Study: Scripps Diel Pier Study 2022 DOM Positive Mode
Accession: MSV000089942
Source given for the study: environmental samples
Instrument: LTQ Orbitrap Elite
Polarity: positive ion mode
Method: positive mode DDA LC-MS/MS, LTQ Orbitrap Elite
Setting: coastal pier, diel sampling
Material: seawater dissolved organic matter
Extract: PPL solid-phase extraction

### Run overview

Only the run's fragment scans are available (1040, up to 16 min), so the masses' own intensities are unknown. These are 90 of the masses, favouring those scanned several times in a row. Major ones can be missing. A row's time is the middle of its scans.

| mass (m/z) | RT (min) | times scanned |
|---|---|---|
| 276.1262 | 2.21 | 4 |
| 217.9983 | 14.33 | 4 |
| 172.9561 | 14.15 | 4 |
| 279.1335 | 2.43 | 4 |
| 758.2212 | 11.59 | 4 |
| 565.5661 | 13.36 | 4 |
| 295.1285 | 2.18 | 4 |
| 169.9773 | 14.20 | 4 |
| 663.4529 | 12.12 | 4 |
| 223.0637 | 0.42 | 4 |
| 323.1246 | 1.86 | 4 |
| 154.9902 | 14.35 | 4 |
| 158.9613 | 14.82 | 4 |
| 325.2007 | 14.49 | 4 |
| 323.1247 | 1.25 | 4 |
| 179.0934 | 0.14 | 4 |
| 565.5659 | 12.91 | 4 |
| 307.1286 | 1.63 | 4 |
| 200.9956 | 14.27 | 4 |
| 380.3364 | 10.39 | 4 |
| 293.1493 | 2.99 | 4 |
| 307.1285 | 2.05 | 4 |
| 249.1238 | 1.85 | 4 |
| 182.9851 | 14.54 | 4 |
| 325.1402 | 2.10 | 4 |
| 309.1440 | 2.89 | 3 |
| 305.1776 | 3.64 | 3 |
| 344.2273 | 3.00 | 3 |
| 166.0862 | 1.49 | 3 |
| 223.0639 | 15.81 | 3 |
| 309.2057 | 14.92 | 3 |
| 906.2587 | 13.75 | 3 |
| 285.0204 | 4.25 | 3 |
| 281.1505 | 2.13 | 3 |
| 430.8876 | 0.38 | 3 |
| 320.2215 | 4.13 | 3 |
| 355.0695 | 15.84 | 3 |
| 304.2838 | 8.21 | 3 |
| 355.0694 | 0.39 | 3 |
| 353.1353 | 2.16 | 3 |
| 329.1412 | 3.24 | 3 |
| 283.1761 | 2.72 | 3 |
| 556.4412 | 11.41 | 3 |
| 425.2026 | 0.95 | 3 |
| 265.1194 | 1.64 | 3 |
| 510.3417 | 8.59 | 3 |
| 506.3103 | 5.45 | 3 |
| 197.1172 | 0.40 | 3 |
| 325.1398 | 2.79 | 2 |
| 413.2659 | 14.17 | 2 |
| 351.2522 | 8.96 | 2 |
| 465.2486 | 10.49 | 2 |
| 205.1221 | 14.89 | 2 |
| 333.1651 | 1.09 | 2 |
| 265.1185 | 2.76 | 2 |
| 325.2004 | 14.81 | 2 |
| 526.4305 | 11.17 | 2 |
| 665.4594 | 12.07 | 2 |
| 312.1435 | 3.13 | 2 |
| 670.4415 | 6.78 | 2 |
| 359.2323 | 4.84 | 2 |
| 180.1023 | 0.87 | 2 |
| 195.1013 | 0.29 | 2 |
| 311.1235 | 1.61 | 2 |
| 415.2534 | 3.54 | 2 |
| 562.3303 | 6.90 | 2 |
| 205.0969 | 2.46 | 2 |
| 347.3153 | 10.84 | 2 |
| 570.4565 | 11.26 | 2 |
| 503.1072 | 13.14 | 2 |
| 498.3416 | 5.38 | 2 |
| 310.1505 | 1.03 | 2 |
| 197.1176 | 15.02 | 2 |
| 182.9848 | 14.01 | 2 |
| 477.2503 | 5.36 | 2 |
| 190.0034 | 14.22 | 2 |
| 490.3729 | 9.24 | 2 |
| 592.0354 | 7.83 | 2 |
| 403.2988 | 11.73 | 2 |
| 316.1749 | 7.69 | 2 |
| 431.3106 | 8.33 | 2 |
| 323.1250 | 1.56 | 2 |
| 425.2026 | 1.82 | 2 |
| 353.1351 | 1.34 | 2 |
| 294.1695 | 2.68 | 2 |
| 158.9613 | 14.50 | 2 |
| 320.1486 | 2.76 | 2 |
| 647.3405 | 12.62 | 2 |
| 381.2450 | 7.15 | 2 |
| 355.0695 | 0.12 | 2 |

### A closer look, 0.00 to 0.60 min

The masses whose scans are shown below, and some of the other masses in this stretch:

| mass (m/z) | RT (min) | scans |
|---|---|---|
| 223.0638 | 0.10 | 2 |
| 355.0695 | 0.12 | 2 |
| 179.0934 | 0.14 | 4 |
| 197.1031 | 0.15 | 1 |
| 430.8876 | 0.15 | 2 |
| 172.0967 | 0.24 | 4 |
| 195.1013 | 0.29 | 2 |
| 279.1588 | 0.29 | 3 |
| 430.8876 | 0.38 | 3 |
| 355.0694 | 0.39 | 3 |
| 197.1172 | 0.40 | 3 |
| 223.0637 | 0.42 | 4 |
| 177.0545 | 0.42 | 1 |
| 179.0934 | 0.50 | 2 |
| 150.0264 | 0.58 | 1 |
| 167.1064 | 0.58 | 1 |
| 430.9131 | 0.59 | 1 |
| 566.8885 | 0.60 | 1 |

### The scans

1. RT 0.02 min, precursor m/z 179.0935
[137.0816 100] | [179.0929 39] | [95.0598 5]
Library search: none. Formula: undetermined. Losses from the precursor: C2H2O to 137.0816. By mass alone: 137.0816 C6H9N4+.

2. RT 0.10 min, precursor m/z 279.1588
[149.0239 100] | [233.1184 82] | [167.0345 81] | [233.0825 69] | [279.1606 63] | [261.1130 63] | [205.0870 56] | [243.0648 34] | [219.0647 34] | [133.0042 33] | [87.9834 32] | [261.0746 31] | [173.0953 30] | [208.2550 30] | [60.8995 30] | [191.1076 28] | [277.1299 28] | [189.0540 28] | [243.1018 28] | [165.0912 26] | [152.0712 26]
The ion is C16H23O4+. This scan alone may not settle the call.

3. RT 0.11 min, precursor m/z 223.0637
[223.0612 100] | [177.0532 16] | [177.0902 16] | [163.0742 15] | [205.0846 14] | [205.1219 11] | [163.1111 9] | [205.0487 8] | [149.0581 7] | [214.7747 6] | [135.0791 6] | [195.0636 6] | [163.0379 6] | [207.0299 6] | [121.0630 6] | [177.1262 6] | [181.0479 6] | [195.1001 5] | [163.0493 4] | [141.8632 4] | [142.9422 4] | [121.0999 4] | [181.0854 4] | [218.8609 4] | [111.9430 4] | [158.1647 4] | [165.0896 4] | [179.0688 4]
Probably not a sample metabolite as such: calcium adduct ion, CaC10H15O3+.

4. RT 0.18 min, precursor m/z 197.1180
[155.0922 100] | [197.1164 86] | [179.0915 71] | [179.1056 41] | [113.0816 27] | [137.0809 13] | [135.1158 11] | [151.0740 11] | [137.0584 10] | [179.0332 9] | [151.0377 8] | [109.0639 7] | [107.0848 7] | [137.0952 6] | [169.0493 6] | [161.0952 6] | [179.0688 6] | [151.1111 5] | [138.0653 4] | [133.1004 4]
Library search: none. Formula: undetermined. By mass alone: 151.1111 C10H15O+, 137.0952 C9H13O+, 135.1158 C10H15+, 109.0639 C7H9O+, 107.0848 C8H11+.

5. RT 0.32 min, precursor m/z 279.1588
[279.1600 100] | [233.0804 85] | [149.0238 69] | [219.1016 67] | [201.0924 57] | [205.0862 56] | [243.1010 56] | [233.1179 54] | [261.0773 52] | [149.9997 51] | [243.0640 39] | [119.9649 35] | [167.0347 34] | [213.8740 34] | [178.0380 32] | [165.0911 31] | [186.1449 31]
The ion is C16H23O4+. This scan alone may not settle the call.

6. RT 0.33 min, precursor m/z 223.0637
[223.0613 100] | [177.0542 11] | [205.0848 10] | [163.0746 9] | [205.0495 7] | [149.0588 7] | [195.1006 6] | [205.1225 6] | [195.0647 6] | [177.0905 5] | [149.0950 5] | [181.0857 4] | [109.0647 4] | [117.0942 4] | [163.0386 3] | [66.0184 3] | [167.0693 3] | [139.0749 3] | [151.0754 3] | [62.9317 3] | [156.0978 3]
Probably not a sample metabolite as such: calcium adduct ion, CaC10H15O3+.

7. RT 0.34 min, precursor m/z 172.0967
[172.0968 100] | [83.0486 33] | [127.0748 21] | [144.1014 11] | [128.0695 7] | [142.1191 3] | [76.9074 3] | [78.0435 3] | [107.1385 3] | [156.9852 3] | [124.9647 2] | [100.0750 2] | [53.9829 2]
Likely formula C8H13NO3 ([M+H]+, ion C8H14NO3+).
Assigned peaks: 83.0486: C5H7O+ (C3H7NO2 lost); 100.0750: C5H10NO+ (C3H4O2 lost); 127.0748: C7H11O2+ (CH3NO lost); 128.0695: C6H10NO2+ (C2H4O lost); 144.1014: C7H14NO2+ (CO lost); 172.0968: precursor
Chance of each structure for C8H13NO3 [M+H]+: 1,4-dioxa-8-azaspiro[4.5]decane-8-carbaldehyde, O=CN1CCC2(CC1)OCCO2, p=35%; 1,4-dioxa-9-azaspiro[4.5]decane-9-carbaldehyde, O=CN1CCCC2(C1)OCCO2, p=7%; something else, p=58%

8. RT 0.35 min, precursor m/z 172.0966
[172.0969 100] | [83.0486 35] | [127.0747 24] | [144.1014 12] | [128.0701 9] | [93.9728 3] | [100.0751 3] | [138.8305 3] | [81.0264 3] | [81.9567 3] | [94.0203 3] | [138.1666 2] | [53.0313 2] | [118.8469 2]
Likely formula C8H13NO3 ([M+H]+, ion C8H14NO3+).
Assigned peaks: 83.0486: C5H7O+ (C3H7NO2 lost); 100.0751: C5H10NO+ (C3H4O2 lost); 127.0747: C7H11O2+ (CH3NO lost); 128.0701: C6H10NO2+ (C2H4O lost); 144.1014: C7H14NO2+ (CO lost); 172.0969: precursor
Chance of each structure for C8H13NO3 [M+H]+: 1,4-dioxa-8-azaspiro[4.5]decane-8-carbaldehyde, O=CN1CCC2(CC1)OCCO2, p=35%; 1,4-dioxa-9-azaspiro[4.5]decane-9-carbaldehyde, O=CN1CCCC2(C1)OCCO2, p=7%; something else, p=58%

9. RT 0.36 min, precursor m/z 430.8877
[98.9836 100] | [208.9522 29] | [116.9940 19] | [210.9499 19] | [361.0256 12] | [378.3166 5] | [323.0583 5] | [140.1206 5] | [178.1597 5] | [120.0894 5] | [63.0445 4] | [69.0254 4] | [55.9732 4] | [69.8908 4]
Likely inorganic or metal-containing ion.

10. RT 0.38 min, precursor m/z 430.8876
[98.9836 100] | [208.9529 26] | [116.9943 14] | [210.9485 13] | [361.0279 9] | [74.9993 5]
Likely inorganic or metal-containing ion.

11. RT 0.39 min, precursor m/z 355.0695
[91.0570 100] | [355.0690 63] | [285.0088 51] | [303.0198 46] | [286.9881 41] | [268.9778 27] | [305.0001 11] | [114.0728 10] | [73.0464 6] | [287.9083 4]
Likely inorganic or metal-containing ion. This scan alone may not settle the call.

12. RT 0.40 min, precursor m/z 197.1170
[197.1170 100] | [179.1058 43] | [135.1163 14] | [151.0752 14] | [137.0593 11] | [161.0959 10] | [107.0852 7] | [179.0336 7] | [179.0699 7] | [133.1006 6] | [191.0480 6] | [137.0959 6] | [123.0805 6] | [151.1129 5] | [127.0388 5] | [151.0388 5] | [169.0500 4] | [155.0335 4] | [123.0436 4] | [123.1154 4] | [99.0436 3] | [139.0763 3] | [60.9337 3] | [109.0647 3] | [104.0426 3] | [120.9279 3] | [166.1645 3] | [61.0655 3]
Tentatively Loliolide, CC1(C)CC(O)CC2(C)OC(=O)C=C12 or a related isomer (C11H16O3, [M+H]+).
Assigned peaks: 61.0655: C3H9O+; 99.0436: C5H7O2+ (C6H10O lost); 107.0852: C8H11+ (C3H6O3 lost); 109.0647: C7H9O+ (C4H8O2 lost); 123.0436: C7H7O2+ (C4H10O lost); 123.0805: C8H11O+ (C3H6O2 lost); 123.1154: C9H15+ (C2H2O3 lost); 127.0388: C6H7O3+ (C5H10 lost); 133.1006: C10H13+ (CH2O2 + H2O lost); 135.1163: C10H15+ (CH2O3 lost); 137.0593: C8H9O2+ (C3H8O lost); 137.0959: C9H13O+ (C2H4O2 lost); 151.0752: C9H11O2+ (C2H6O lost); 161.0959: C11H13O+ (2 H2O lost); 179.1058: C11H15O2+ (H2O lost); 197.1170: precursor
Chance of each structure for C11H16O3 [M+H]+: Loliolide, CC1(C)CC(O)CC2(C)OC(=O)C=C12, p=46%; something else, p=54%

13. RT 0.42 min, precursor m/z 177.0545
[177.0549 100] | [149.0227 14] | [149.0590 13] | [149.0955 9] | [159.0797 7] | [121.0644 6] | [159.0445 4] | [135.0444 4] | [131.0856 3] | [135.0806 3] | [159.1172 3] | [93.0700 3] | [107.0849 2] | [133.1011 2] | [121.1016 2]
Tentatively Monoethyl phthalate, CCOC(=O)c1ccccc1C(=O)O or a related isomer (C10H10O4, [M+H-H2O]+).
Assigned peaks: 93.0700: C7H9+ (C3O3 lost); 121.0644: C8H9O+ (C2O2 lost); 135.0444: C8H7O2+ (C2H2O lost); 149.0227: C8H5O3+ (C2H4 lost); 149.0590: C9H9O2+ (CO lost); 177.0549: precursor
Chance of each structure for C10H10O4 [M+H-H2O]+: Monoethyl phthalate, CCOC(=O)c1ccccc1C(=O)O, p=23%; something else, p=77%

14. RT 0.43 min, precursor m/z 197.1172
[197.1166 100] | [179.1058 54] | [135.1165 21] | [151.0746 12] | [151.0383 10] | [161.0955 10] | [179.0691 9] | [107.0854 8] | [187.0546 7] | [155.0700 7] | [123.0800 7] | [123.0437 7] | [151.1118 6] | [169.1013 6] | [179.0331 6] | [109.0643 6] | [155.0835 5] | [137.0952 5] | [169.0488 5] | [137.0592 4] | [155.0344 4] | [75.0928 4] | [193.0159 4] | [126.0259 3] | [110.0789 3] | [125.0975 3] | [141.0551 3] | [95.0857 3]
Likely Loliolide, CC1(C)CC(O)CC2(C)OC(=O)C=C12 or a close isomer (C11H16O3, [M+H]+). Likely class: Benzofurans.
Assigned peaks: 95.0857: C7H11+; 107.0854: C8H11+ (C3H6O3 lost); 109.0643: C7H9O+ (C4H8O2 lost); 123.0437: C7H7O2+ (C4H10O lost); 123.0800: C8H11O+ (C3H6O2 lost); 135.1165: C10H15+ (CH2O3 lost); 137.0592: C8H9O2+ (C3H8O lost); 137.0952: C9H13O+ (C2H4O2 lost); 151.0746: C9H11O2+ (C2H6O lost); 151.1118: C10H15O+ (CH2O2 lost); 155.0700: C8H11O3+ (C3H6 lost); 161.0955: C11H13O+ (2 H2O lost); 179.1058: C11H15O2+ (H2O lost); 197.1166: precursor
Chance of each structure for C11H16O3 [M+H]+: Loliolide, CC1(C)CC(O)CC2(C)OC(=O)C=C12, p=41%; something else, p=59%

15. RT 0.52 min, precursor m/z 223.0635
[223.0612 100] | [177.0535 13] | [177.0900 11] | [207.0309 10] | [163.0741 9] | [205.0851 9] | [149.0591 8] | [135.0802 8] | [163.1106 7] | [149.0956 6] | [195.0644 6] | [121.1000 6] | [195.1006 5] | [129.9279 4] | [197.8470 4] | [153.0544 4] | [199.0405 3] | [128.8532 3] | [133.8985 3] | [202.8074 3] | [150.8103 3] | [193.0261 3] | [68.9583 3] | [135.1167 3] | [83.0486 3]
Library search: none. Formula: undetermined. By mass alone: 135.0802 C9H11O+, 83.0486 C5H7O+.

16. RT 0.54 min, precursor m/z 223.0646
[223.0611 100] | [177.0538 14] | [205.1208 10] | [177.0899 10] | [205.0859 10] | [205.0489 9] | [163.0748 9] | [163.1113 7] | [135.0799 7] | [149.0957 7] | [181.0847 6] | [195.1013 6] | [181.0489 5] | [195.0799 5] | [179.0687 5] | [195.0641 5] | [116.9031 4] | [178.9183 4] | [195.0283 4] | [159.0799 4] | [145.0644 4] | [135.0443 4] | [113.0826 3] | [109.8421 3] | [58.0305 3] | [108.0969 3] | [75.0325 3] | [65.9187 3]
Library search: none. Formula: undetermined. By mass alone: 149.0957 C10H13O+, 135.0799 C9H11O+.

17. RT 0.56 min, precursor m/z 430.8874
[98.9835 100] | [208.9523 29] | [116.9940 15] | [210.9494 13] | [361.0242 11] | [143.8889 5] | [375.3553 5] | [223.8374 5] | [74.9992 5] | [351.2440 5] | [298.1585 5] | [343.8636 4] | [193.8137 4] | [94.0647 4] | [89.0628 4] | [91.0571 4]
Likely inorganic or metal-containing ion.

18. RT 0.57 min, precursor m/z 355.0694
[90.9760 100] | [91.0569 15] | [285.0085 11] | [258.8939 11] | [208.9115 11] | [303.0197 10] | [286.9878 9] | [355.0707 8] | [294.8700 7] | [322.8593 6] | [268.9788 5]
Likely inorganic or metal-containing ion.

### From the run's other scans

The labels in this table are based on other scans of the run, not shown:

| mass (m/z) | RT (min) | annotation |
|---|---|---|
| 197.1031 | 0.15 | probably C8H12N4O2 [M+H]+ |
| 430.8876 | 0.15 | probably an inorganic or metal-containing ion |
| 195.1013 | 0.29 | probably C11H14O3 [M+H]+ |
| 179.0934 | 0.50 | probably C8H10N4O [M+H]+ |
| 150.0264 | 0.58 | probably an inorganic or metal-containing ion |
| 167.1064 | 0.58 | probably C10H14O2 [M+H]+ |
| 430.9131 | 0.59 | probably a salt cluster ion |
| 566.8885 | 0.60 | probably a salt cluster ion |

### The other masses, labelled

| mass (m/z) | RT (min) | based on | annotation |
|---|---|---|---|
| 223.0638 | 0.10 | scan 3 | probably a calcium adduct ion |
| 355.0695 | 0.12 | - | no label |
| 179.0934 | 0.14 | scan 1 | no label |
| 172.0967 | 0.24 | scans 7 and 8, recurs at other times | probably C8H13NO3 [M+H]+ (perhaps background, or a peak's tail) |
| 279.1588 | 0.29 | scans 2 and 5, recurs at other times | probably C16H23O4+ (perhaps background, or a peak's tail) |
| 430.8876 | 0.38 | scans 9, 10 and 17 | probably an inorganic or metal-containing ion |
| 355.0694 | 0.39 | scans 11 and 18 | probably an inorganic or metal-containing ion |
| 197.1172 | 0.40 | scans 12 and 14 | likely Loliolide or an isomer, C11H16O3 [M+H]+ |
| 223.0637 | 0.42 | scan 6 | probably a calcium adduct ion |
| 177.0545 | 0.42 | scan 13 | tentatively Monoethyl phthalate or an isomer, C10H10O4 [M+H-H2O]+, usually a lab contaminant |